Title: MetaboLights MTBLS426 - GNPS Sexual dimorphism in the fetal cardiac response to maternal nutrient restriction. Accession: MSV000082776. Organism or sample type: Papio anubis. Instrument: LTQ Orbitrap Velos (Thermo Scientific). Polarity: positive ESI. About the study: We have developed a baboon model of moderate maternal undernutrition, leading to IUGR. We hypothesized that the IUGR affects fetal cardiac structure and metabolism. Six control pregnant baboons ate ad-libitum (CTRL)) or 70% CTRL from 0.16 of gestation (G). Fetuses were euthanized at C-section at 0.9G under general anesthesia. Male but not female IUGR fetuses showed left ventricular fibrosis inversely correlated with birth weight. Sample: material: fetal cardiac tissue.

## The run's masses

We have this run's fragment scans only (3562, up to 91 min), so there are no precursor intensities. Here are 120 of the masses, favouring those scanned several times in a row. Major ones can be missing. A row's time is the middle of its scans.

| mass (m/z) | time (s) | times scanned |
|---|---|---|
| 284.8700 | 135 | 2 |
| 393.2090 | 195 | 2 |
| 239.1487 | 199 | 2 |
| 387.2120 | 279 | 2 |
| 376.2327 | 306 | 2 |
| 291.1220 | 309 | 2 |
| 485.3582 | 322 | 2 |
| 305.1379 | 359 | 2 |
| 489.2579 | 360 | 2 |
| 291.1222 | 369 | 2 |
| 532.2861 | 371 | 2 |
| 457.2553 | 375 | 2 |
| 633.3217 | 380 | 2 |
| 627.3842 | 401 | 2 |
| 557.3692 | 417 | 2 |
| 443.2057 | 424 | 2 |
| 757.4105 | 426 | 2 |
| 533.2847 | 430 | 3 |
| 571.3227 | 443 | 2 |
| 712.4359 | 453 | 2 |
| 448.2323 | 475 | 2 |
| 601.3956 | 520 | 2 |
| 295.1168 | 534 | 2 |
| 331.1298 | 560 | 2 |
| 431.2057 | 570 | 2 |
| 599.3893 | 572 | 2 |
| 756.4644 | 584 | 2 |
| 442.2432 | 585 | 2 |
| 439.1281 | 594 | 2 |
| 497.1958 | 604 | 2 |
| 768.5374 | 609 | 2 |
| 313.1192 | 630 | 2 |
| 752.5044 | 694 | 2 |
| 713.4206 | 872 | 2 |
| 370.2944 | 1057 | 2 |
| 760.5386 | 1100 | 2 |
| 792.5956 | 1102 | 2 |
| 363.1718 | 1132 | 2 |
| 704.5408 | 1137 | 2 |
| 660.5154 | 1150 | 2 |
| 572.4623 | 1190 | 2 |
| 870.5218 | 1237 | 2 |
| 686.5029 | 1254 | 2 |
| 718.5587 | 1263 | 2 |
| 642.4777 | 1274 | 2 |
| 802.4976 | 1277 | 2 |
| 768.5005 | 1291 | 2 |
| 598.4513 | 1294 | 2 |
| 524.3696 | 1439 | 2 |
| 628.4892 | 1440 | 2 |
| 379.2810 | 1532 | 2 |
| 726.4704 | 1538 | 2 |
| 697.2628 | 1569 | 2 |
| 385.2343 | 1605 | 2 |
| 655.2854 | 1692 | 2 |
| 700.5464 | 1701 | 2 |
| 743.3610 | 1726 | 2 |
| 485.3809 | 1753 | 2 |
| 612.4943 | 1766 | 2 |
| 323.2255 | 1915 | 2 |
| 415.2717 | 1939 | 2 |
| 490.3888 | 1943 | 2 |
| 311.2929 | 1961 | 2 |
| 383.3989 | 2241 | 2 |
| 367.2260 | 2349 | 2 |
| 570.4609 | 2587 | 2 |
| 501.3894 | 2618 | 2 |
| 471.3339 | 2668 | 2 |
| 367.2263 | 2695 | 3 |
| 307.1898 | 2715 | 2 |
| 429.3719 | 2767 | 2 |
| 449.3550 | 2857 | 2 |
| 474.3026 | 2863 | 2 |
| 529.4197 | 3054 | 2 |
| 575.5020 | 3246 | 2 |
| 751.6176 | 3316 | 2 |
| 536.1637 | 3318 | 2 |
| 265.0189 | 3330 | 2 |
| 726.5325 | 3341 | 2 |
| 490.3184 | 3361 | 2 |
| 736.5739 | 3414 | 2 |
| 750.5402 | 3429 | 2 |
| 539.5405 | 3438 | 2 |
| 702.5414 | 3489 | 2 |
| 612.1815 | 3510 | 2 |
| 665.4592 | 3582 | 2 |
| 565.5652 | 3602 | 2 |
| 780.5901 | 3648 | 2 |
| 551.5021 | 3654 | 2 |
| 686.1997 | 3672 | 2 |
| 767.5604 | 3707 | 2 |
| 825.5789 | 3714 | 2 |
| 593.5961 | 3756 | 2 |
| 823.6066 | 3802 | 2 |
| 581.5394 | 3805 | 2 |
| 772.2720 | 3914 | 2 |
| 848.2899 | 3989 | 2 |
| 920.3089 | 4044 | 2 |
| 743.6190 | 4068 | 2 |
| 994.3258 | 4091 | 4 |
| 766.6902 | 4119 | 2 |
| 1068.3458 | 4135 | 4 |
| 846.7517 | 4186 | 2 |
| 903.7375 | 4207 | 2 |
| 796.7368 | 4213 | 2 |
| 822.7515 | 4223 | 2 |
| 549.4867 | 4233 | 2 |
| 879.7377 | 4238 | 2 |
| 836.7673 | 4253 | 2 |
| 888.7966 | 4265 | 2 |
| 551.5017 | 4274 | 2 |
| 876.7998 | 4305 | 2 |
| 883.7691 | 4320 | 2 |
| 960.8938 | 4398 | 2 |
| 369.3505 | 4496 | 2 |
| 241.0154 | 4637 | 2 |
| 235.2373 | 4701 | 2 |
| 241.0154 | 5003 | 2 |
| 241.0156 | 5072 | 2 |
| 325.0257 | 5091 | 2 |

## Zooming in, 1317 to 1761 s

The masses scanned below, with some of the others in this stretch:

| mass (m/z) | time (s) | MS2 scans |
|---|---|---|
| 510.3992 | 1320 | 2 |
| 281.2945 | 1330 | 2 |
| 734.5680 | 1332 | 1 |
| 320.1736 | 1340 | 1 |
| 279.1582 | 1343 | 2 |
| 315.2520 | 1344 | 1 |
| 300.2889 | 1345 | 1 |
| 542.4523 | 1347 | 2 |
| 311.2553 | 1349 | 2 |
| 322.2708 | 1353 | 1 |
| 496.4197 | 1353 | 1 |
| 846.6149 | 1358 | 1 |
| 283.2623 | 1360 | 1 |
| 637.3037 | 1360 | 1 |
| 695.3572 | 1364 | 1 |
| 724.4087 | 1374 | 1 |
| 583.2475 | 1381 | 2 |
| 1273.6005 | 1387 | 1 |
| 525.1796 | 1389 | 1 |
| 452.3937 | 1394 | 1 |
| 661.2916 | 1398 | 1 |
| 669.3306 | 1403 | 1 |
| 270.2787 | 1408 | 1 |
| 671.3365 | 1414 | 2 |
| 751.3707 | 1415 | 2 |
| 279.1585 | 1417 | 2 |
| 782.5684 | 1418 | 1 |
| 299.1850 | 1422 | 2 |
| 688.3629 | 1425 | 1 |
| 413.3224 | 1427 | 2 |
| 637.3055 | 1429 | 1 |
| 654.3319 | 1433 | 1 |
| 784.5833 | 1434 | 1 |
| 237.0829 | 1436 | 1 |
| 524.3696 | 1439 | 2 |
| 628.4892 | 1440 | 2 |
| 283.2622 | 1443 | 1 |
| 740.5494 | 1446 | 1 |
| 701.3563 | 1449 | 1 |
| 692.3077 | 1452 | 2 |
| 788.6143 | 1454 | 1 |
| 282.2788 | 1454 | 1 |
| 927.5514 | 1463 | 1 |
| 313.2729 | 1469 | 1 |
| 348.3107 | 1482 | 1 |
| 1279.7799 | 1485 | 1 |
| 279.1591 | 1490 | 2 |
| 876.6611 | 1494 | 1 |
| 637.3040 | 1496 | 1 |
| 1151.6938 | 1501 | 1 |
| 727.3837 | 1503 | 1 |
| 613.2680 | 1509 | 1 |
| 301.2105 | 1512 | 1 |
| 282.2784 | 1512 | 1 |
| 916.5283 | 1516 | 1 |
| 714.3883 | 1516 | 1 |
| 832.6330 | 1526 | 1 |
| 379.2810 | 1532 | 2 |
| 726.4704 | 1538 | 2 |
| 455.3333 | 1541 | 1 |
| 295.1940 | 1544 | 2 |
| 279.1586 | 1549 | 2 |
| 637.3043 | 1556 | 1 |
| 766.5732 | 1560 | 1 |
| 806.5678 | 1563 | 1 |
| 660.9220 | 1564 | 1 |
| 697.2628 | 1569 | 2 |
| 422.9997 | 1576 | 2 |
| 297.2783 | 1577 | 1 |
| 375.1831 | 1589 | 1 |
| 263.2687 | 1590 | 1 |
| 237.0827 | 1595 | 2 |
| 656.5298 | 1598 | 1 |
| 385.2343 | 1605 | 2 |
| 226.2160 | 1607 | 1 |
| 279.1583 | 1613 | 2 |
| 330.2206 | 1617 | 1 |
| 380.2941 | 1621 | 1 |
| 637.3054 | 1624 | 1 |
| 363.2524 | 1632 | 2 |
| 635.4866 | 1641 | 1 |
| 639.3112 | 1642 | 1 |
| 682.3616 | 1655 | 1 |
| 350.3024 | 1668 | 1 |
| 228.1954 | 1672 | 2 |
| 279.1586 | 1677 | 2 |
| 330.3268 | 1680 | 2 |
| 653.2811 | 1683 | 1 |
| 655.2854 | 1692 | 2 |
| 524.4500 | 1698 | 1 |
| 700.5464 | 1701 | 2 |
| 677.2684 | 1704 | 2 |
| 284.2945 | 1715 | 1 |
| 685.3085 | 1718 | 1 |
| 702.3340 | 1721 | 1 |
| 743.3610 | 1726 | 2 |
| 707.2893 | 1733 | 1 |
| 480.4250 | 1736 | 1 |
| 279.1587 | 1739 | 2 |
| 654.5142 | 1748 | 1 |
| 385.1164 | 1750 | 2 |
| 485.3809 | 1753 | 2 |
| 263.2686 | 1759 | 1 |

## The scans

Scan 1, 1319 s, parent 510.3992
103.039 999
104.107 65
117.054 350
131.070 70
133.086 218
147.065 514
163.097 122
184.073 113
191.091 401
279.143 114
Best ion formula, uncertain: C26H56NO8+. (p = 0.51).
Assigned peaks:
  103.039 C4H7O3+
  104.107 C5H14NO+
  117.054 C5H9O3+
  131.070 C6H11O3+
  133.086 C6H13O3+
  147.065 C6H11O4+
  163.097 C7H15O4+
  191.091 C8H15O5+
  279.143 C12H23O7+

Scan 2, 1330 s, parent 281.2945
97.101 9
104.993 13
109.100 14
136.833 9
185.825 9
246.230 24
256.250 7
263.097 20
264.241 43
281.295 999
By mass alone: 109.100 C8H13+, 97.101 C7H13+.

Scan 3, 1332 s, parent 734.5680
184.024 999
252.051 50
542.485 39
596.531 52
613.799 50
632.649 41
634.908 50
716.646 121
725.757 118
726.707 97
The ion is C40H81NO8P+. (p = 0.93). Likely class: Glycerophospholipids.
Assigned peaks:
  184.024 C7H6NO5+

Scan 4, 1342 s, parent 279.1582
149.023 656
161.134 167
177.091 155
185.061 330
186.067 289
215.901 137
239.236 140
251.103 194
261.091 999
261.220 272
Best ion formula, uncertain: C16H23O4+.

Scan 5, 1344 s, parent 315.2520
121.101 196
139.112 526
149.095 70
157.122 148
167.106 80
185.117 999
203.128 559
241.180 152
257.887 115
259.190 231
Level 2: Dibutyl sebacate | C18H34O4 | [M+H]+ | C(CCCCC(=O)OCCCC)CCCC(=O)OCCCC.
Assigned peaks:
  121.101 C9H13+
  139.112 C9H15O+ (loss of C9H20O3)
  149.095 C10H13O+
  157.122 C9H17O2+ from *CCCCC(=O)OCCCC
  167.106 C10H15O2+
  185.117 C10H17O3+ (loss of C8H18O)
  203.128 C10H19O4+ (loss of C8H16)
  241.180 C14H25O3+ from *C(=O)CCCCCCCCC(=O)OCCCC
  259.190 C14H27O4+ from *OC(=O)CCCCCCCCC(=O)OCCCC

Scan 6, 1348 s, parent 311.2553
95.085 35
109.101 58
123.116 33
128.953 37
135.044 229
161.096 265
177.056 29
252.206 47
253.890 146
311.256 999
By mass alone: 109.101 C8H13+, 95.085 C7H11+.

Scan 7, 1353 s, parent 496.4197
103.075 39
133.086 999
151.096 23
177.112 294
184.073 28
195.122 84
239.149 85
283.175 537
Likely formula C26H54O7 ([M+NH4]+, ion C26H58NO7+). (p = 0.96). Likely class: Organooxygen compounds.
Assigned peaks:
  195.122 C8H19O5+
  239.149 C10H23O6+
  283.175 C12H27O7+
Ranked candidates for C26H54O7 [M+NH4]+:
  0.43 3,6,9,12,15,18-Hexaoxadotriacontan-1-ol, CCCCCCCCCCCCCCOCCOCCOCCOCCOCCOCCO
  0.07 CCCCCCCCCCCCC(C)OCCOCCOCCOCCOCCOCCO (in silico)
  0.50 none of these

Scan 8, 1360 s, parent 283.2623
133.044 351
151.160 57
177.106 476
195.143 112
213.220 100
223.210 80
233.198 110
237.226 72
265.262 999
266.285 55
Best ion formula, uncertain: C18H35O2+. Some main peaks are unassigned, so the spectrum may be mixed.

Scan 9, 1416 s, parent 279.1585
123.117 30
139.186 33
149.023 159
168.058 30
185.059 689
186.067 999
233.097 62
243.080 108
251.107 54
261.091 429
Best ion formula, uncertain: C16H23O4+. Some main peaks are unassigned, so the spectrum may be mixed.

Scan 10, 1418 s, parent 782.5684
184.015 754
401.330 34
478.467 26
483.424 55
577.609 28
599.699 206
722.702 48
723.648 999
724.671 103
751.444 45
Best ion formula, uncertain: C44H81NO8P+. Some main peaks are unassigned, so the spectrum may be mixed.

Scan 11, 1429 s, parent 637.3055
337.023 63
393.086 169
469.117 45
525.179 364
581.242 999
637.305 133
Formula only (level 4): C29H48O15, [M+H]+.
Assigned peaks:
  393.086 C11H21O15+
  469.117 C17H25O15+ (loss of C12H24)
  525.179 C21H33O15+ (loss of C8H16)
  581.242 C25H41O15+ (loss of C4H8)
  637.305 C29H49O15+ precursor

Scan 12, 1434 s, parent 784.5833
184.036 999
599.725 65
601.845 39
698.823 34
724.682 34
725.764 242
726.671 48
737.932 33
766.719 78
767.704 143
Probably PC 36:3, C44H82NO8P, as [M+H]+. (p = 0.75).
Assigned peaks:
  184.036 C4H11NO5P+

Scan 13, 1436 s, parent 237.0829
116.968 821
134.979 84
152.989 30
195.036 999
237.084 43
Likely inorganic or metal-containing ion. (p = 0.93)

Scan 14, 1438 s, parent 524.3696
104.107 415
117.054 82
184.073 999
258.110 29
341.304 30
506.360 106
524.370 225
LPC 18:0, C26H54NO7P, [M+H]+; lysophosphatidylcholine by its class-specific fragments. Branching and the place of the chain on the backbone are not determined.
Assigned peaks:
  104.107 C5H14NO+
  117.054 C5H9O3+
  184.073 C5H15NO4P+
  506.360 C26H53NO6P+ (loss of H2O)
  524.370 C26H55NO7P+ precursor

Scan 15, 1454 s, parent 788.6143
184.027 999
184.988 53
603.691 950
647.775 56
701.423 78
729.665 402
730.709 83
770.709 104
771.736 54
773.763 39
Best ion formula, uncertain: C44H87NO8P+. Some main peaks are unassigned, so the spectrum may be mixed.

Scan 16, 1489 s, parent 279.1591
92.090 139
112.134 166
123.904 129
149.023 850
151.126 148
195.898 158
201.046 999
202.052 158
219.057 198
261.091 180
Best ion formula, uncertain: C16H23O4+.

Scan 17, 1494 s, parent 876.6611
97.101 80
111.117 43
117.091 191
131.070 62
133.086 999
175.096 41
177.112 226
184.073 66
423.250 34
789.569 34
Likely formula C44H90O15 ([M+NH4]+, ion C44H94NO15+). (p = 0.82). Likely class: Organooxygen compounds.
Assigned peaks:
  97.101 C7H13+
  111.117 C8H15+
  117.091 C6H13O2+
  131.070 C6H11O3+
  133.086 C6H13O3+
  175.096 C8H15O4+
  177.112 C8H17O4+
Ranked candidates for C44H90O15 [M+NH4]+:
  0.48 CCCCCCCCCCCCCCCCOCCOCCOCCOCCOCCOCCOCCOCCOCCOCCOCCOCCOCCOCCO
  0.52 none of these

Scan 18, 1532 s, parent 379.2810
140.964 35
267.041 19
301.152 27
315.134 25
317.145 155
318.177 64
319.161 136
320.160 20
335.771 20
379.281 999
Best ion formula, uncertain: C21H40NaO4+. This ion alone may not settle the call.

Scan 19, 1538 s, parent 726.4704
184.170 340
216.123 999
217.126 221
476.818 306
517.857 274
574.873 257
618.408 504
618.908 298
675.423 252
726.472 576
Not annotated.

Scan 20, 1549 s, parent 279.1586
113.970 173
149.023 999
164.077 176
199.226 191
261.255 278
Likely formula C16H22O4 ([M+H]+, ion C16H23O4+). (p = 0.78). Likely class: Benzene and substituted derivatives.
Assigned peaks:
  149.023 C8H5O3+ (loss of C8H18O)
Ranked candidates for C16H22O4 [M+H]+:
  0.28 Octyl hydrogen phthalate, CCCCCCCCOC(=O)c1ccccc1C(=O)O
  0.05 Diisobutyl phthalate, CC(C)COC(=O)c1ccccc1C(=O)OCC(C)C
  0.04 Dibutyl phthalate, CCCCOC(=O)c1ccccc1C(=O)OCCCC
  0.63 none of these

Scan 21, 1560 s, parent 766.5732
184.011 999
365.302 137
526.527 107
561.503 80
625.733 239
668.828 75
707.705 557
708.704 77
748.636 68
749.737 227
Best ion formula, uncertain: C44H81NO7P+. Some main peaks are unassigned, so the spectrum may be mixed.

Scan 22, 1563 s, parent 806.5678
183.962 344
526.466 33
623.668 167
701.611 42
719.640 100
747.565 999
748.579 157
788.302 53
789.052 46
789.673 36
Best ion formula, uncertain: C46H81NO8P+. (p = 0.58).
Assigned peaks:
  747.565 C45H80O6P+ (loss of CHNO2)
  748.579 C45H81O6P+•

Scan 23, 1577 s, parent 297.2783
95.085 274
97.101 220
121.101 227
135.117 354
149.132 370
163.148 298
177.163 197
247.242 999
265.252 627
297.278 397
Likely formula C19H36O2 ([M+H]+, ion C19H37O2+). (p = 0.82). Likely class: Fatty Acyls.
Assigned peaks:
  95.085 C7H11+
  97.101 C7H13+
  121.101 C9H13+
  135.117 C10H15+
  149.132 C11H17+
  163.148 C12H19+
  247.242 C18H31+
  265.252 C18H33O+ (loss of CH4O)
  297.278 C19H37O2+ precursor

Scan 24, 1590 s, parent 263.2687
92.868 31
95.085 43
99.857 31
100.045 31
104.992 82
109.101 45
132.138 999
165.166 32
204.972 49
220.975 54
Best ion formula, uncertain: C14H35N2O2+. (p = 0.74).
Assigned peaks:
  95.085 C7H11+
  109.101 C8H13+
  132.138 C7H18NO+ (loss of C7H17NO)

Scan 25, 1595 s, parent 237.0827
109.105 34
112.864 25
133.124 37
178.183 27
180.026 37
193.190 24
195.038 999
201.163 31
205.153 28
Likely inorganic or metal-containing ion. This scan alone may not settle the call. (p = 0.91)

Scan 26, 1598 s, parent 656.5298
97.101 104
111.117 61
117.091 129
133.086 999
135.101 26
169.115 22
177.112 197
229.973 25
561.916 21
[M+NH4]+ of C34H70O10; a weak lead is CCCCCCCCCCCCCCCCOCCOCCOCCOCCOCCOCCOCCOCCOCCO or something close to it. (p = 0.62). Likely class: Organooxygen compounds.
Assigned peaks:
  97.101 C7H13+
  111.117 C8H15+
  117.091 C6H13O2+

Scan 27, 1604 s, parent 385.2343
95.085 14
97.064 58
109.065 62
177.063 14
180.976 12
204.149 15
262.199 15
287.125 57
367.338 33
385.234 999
Best ion formula, uncertain: C22H34NaO4+. (p = 0.69).
Assigned peaks:
  95.085 C7H11+
  97.064 C6H9O+
  109.065 C7H9O+
  287.125 C15H20NaO4+ (loss of C7H14)
  385.234 C22H34NaO4+ precursor
Ranked candidates for C22H34O4 [M+Na]+:
  0.09 Diisoheptyl phthalate, CC(C)CCCCOC(=O)c1ccccc1C(=O)OCCCCC(C)C
  0.07 Diheptyl phthalate, CCCCCCCOC(=O)c1ccccc1C(=O)OCCCCCCC
  0.84 none of these

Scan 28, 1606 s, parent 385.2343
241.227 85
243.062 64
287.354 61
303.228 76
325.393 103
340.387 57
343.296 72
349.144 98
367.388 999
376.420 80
Best ion formula, uncertain: C22H34NaO4+. This ion alone may not settle the call. Some main peaks are unassigned, so the spectrum may be mixed.

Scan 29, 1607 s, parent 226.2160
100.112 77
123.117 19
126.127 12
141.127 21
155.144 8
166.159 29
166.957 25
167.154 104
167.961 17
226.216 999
Best ion formula, uncertain: C14H28NO+. This spectrum alone may not be enough to confirm it. (p = 0.84).
Assigned peaks:
  100.112 C6H14N+ (loss of C8H14O)
  123.117 C9H15+ (loss of C5H13NO)
  126.127 C8H16N+ (loss of C6H12O)
  141.127 C9H17O+ (loss of C5H11N)
  166.159 C11H20N+ (loss of C3H8O)
  226.216 C14H28NO+ precursor

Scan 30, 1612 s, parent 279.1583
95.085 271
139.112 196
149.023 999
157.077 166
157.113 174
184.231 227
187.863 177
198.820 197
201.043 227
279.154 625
Likely formula C16H22O4 ([M+H]+, ion C16H23O4+). (p = 0.96).
Assigned peaks:
  95.085 C7H11+ (loss of C9H12O4)
  139.112 C9H15O+ (loss of C7H8O3)
  149.023 C8H5O3+ (loss of C8H18O)

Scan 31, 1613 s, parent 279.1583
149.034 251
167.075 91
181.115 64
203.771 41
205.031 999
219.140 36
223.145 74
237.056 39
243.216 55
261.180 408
The ion is C16H23O4+. This scan alone may not settle the call. Some main peaks are unassigned, so the spectrum may be mixed.

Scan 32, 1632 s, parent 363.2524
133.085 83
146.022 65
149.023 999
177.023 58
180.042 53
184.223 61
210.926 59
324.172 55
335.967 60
[M+H]+ of C22H34O4; a weak lead is Diheptyl phthalate, CCCCCCCOC(=O)c1ccccc1C(=O)OCCCCCCC or something close to it. (p = 0.69).
Assigned peaks:
  149.023 C8H5O3+
Ranked candidates for C22H34O4 [M+H]+:
  0.35 Diheptyl phthalate, CCCCCCCOC(=O)c1ccccc1C(=O)OCCCCCCC
  0.07 Diisoheptyl phthalate, CC(C)CCCCOC(=O)c1ccccc1C(=O)OCCCCC(C)C
  0.58 none of these

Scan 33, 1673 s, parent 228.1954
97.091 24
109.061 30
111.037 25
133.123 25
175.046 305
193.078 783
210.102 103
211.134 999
The ion is C13H26NO2+. Some main peaks are unassigned, so the spectrum may be mixed.

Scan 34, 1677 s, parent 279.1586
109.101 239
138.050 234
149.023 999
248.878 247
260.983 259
Likely formula C16H22O4 ([M+H]+, ion C16H23O4+). (p = 0.80). Likely class: Benzene and substituted derivatives.
Assigned peaks:
  109.101 C8H13+ (loss of C8H10O4)
  149.023 C8H5O3+ (loss of C8H18O)

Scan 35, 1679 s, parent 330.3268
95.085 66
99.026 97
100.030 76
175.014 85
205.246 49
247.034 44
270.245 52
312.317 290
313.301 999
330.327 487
Mass differences fit NH3 to 313.301, H2O to 312.317. By mass alone: 95.085 C7H11+.

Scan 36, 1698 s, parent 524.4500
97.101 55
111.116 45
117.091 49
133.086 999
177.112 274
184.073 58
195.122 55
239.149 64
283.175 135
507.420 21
Likely formula C28H58O7 ([M+NH4]+, ion C28H62NO7+). (p = 0.98). Likely class: Organooxygen compounds.
Assigned peaks:
  97.101 C7H13+
  111.116 C8H15+
  117.091 C6H13O2+
  195.122 C8H19O5+
  239.149 C10H23O6+
  283.175 C12H27O7+
Ranked candidates for C28H58O7 [M+NH4]+:
  0.47 CCCCCCCCCCCCCCCCOCCOCCOCCOCCOCCOCCO
  0.53 none of these

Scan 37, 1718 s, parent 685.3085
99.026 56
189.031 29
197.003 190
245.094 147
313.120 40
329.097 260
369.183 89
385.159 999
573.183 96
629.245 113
Mass differences fit C4H8 to 629.245. Candidate ion formulas, none certain: C37H46N2NaO9+ 0.09.

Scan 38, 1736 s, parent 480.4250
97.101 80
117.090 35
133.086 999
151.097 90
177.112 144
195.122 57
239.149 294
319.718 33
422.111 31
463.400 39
[M+NH4]+ of C26H54O6; a weak lead is 2-[2-[2-[2-(2-hexadecoxyethoxy)ethoxy]ethoxy]ethoxy]ethanol, CCCCCCCCCCCCCCCCOCCOCCOCCOCCOCCO or something close to it. (p = 0.52). Likely class: Organooxygen compounds.
Assigned peaks:
  97.101 C7H13+
  151.097 C6H15O4+
  195.122 C8H19O5+
  239.149 C10H23O6+

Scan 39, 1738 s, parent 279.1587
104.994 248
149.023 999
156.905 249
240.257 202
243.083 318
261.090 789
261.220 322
Likely formula C16H22O4 ([M+H]+, ion C16H23O4+).

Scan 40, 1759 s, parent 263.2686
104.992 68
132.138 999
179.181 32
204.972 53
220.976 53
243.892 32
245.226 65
Best ion formula, uncertain: C14H35N2O2+. (p = 0.74).
Assigned peaks:
  132.138 C7H18NO+ (loss of C7H17NO)

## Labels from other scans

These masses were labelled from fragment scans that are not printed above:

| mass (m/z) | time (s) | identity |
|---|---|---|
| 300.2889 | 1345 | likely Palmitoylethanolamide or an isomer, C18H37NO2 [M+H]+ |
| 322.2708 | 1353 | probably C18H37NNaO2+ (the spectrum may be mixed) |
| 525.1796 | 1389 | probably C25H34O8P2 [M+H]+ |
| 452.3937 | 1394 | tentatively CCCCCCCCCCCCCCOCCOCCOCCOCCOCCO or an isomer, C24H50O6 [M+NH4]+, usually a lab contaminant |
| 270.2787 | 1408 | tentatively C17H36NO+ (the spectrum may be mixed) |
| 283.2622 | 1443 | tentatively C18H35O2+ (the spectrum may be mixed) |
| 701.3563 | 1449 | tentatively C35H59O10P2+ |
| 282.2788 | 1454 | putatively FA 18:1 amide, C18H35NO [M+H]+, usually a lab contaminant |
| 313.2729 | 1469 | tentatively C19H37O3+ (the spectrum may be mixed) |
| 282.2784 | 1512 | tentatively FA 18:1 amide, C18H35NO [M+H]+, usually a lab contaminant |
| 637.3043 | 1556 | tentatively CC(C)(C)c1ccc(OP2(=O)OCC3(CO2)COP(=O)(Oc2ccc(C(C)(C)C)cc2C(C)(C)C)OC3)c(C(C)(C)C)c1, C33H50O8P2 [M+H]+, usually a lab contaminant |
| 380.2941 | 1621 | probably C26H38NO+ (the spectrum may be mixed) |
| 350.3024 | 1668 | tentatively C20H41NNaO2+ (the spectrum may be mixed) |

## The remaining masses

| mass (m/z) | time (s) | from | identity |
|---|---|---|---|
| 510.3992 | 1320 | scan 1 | tentatively C26H56NO8+ |
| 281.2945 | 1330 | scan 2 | unlabelled |
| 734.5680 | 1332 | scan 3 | C40H81NO8P+ |
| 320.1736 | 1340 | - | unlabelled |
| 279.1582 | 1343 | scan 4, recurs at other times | tentatively C16H23O4+ (perhaps background, or a peak's tail) |
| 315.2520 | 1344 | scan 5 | putatively Dibutyl sebacate, C18H34O4 [M+H]+, usually a lab contaminant |
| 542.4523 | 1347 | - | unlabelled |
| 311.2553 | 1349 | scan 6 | unlabelled |
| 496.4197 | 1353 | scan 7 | probably C26H54O7 [M+NH4]+ |
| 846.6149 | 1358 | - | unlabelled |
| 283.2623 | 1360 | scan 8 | tentatively C18H35O2+ (the spectrum may be mixed) |
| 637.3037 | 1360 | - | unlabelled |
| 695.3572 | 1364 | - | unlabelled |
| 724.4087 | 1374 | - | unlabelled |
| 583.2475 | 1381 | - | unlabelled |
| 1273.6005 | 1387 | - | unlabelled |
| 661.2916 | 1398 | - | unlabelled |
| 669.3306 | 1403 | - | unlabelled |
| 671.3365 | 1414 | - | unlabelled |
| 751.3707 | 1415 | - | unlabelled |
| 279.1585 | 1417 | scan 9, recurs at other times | tentatively C16H23O4+ (the spectrum may be mixed) (perhaps background, or a peak's tail) |
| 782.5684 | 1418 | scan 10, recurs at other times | tentatively C44H81NO8P+ (the spectrum may be mixed) (perhaps background, or a peak's tail) |
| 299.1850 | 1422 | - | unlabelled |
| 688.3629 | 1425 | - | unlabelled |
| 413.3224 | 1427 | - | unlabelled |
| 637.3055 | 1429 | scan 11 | probably C29H48O15 [M+H]+ |
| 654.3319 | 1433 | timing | probably [M+NH4]+ of the molecule that gives 637.3055 (C29H48O15) |
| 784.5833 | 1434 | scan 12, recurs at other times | likely PC 36:3, C44H82NO8P [M+H]+ (perhaps background, or a peak's tail) |
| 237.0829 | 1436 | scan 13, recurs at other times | probably an inorganic or metal-containing ion (perhaps background, or a peak's tail) |
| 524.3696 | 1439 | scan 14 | LPC 18:0, C26H54NO7P [M+H]+ |
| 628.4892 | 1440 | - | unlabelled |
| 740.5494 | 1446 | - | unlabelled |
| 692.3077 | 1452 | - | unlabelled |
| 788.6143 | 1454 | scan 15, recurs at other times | tentatively C44H87NO8P+ (the spectrum may be mixed) (perhaps background, or a peak's tail) |
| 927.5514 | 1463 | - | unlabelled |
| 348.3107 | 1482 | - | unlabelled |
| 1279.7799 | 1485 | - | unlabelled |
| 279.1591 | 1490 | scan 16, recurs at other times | tentatively C16H23O4+ (perhaps background, or a peak's tail) |
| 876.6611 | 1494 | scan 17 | probably C44H90O15 [M+NH4]+ |
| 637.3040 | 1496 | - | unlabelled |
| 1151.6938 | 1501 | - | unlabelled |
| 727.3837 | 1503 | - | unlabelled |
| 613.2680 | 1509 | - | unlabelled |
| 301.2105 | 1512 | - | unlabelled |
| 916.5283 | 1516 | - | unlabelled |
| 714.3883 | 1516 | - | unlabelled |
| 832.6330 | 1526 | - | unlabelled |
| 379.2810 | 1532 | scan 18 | tentatively C21H40NaO4+ |
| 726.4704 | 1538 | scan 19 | unlabelled |
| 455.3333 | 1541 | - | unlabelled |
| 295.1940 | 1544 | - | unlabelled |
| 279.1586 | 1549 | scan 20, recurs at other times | probably C16H22O4 [M+H]+ (perhaps background, or a peak's tail) |
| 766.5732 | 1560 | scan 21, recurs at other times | tentatively C44H81NO7P+ (the spectrum may be mixed) (perhaps background, or a peak's tail) |
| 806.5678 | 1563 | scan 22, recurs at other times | tentatively C46H81NO8P+ (perhaps background, or a peak's tail) |
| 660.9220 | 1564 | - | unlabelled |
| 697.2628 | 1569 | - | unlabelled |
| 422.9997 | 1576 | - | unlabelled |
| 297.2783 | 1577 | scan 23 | probably C19H36O2 [M+H]+ |
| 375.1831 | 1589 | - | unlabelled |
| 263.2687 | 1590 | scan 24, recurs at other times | tentatively C14H35N2O2+ (perhaps background, or a peak's tail) |
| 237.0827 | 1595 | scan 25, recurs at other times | probably an inorganic or metal-containing ion (perhaps background, or a peak's tail) |
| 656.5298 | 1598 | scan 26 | tentatively CCCCCCCCCCCCCCCCOCCOCCOCCOCCOCCOCCOCCOCCOCCO or an isomer, C34H70O10 [M+NH4]+, usually a lab contaminant |
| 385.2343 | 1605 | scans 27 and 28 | tentatively C22H34NaO4+ |
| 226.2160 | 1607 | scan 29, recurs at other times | tentatively C14H28NO+ (perhaps background, or a peak's tail) |
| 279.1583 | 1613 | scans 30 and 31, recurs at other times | probably C16H22O4 [M+H]+ (perhaps background, or a peak's tail) |
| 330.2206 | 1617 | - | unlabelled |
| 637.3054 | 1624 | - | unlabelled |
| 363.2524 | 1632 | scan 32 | tentatively Diheptyl phthalate or an isomer, C22H34O4 [M+H]+, usually a lab contaminant |
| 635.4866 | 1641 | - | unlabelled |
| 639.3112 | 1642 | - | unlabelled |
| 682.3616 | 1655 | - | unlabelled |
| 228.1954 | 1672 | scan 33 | probably C13H26NO2+ (the spectrum may be mixed) |
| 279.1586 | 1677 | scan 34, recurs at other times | probably C16H22O4 [M+H]+ (perhaps background, or a peak's tail) |
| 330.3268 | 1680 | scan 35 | unlabelled |
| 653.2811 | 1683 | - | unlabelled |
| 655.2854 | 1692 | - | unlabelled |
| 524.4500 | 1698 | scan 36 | probably C28H58O7 [M+NH4]+ |
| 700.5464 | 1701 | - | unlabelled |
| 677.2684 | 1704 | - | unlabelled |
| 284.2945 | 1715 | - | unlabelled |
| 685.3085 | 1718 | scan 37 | unlabelled |
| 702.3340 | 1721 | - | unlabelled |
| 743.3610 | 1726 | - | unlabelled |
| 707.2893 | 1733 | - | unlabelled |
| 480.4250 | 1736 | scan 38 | tentatively 2-[2-[2-[2-(2-hexadecoxyethoxy)ethoxy]ethoxy]ethoxy]ethanol or an isomer, C26H54O6 [M+NH4]+, usually a lab contaminant |
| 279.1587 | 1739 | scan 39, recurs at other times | probably C16H22O4 [M+H]+ (perhaps background, or a peak's tail) |
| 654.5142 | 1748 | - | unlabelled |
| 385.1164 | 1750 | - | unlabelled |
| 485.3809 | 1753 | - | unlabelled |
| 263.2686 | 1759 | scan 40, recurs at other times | tentatively C14H35N2O2+ (perhaps background, or a peak's tail) |

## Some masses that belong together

- At 1429 s, 2 masses probably come from one molecule, C29H48O15: 637.3055 [M+H]+ and 654.3319 [M+NH4]+.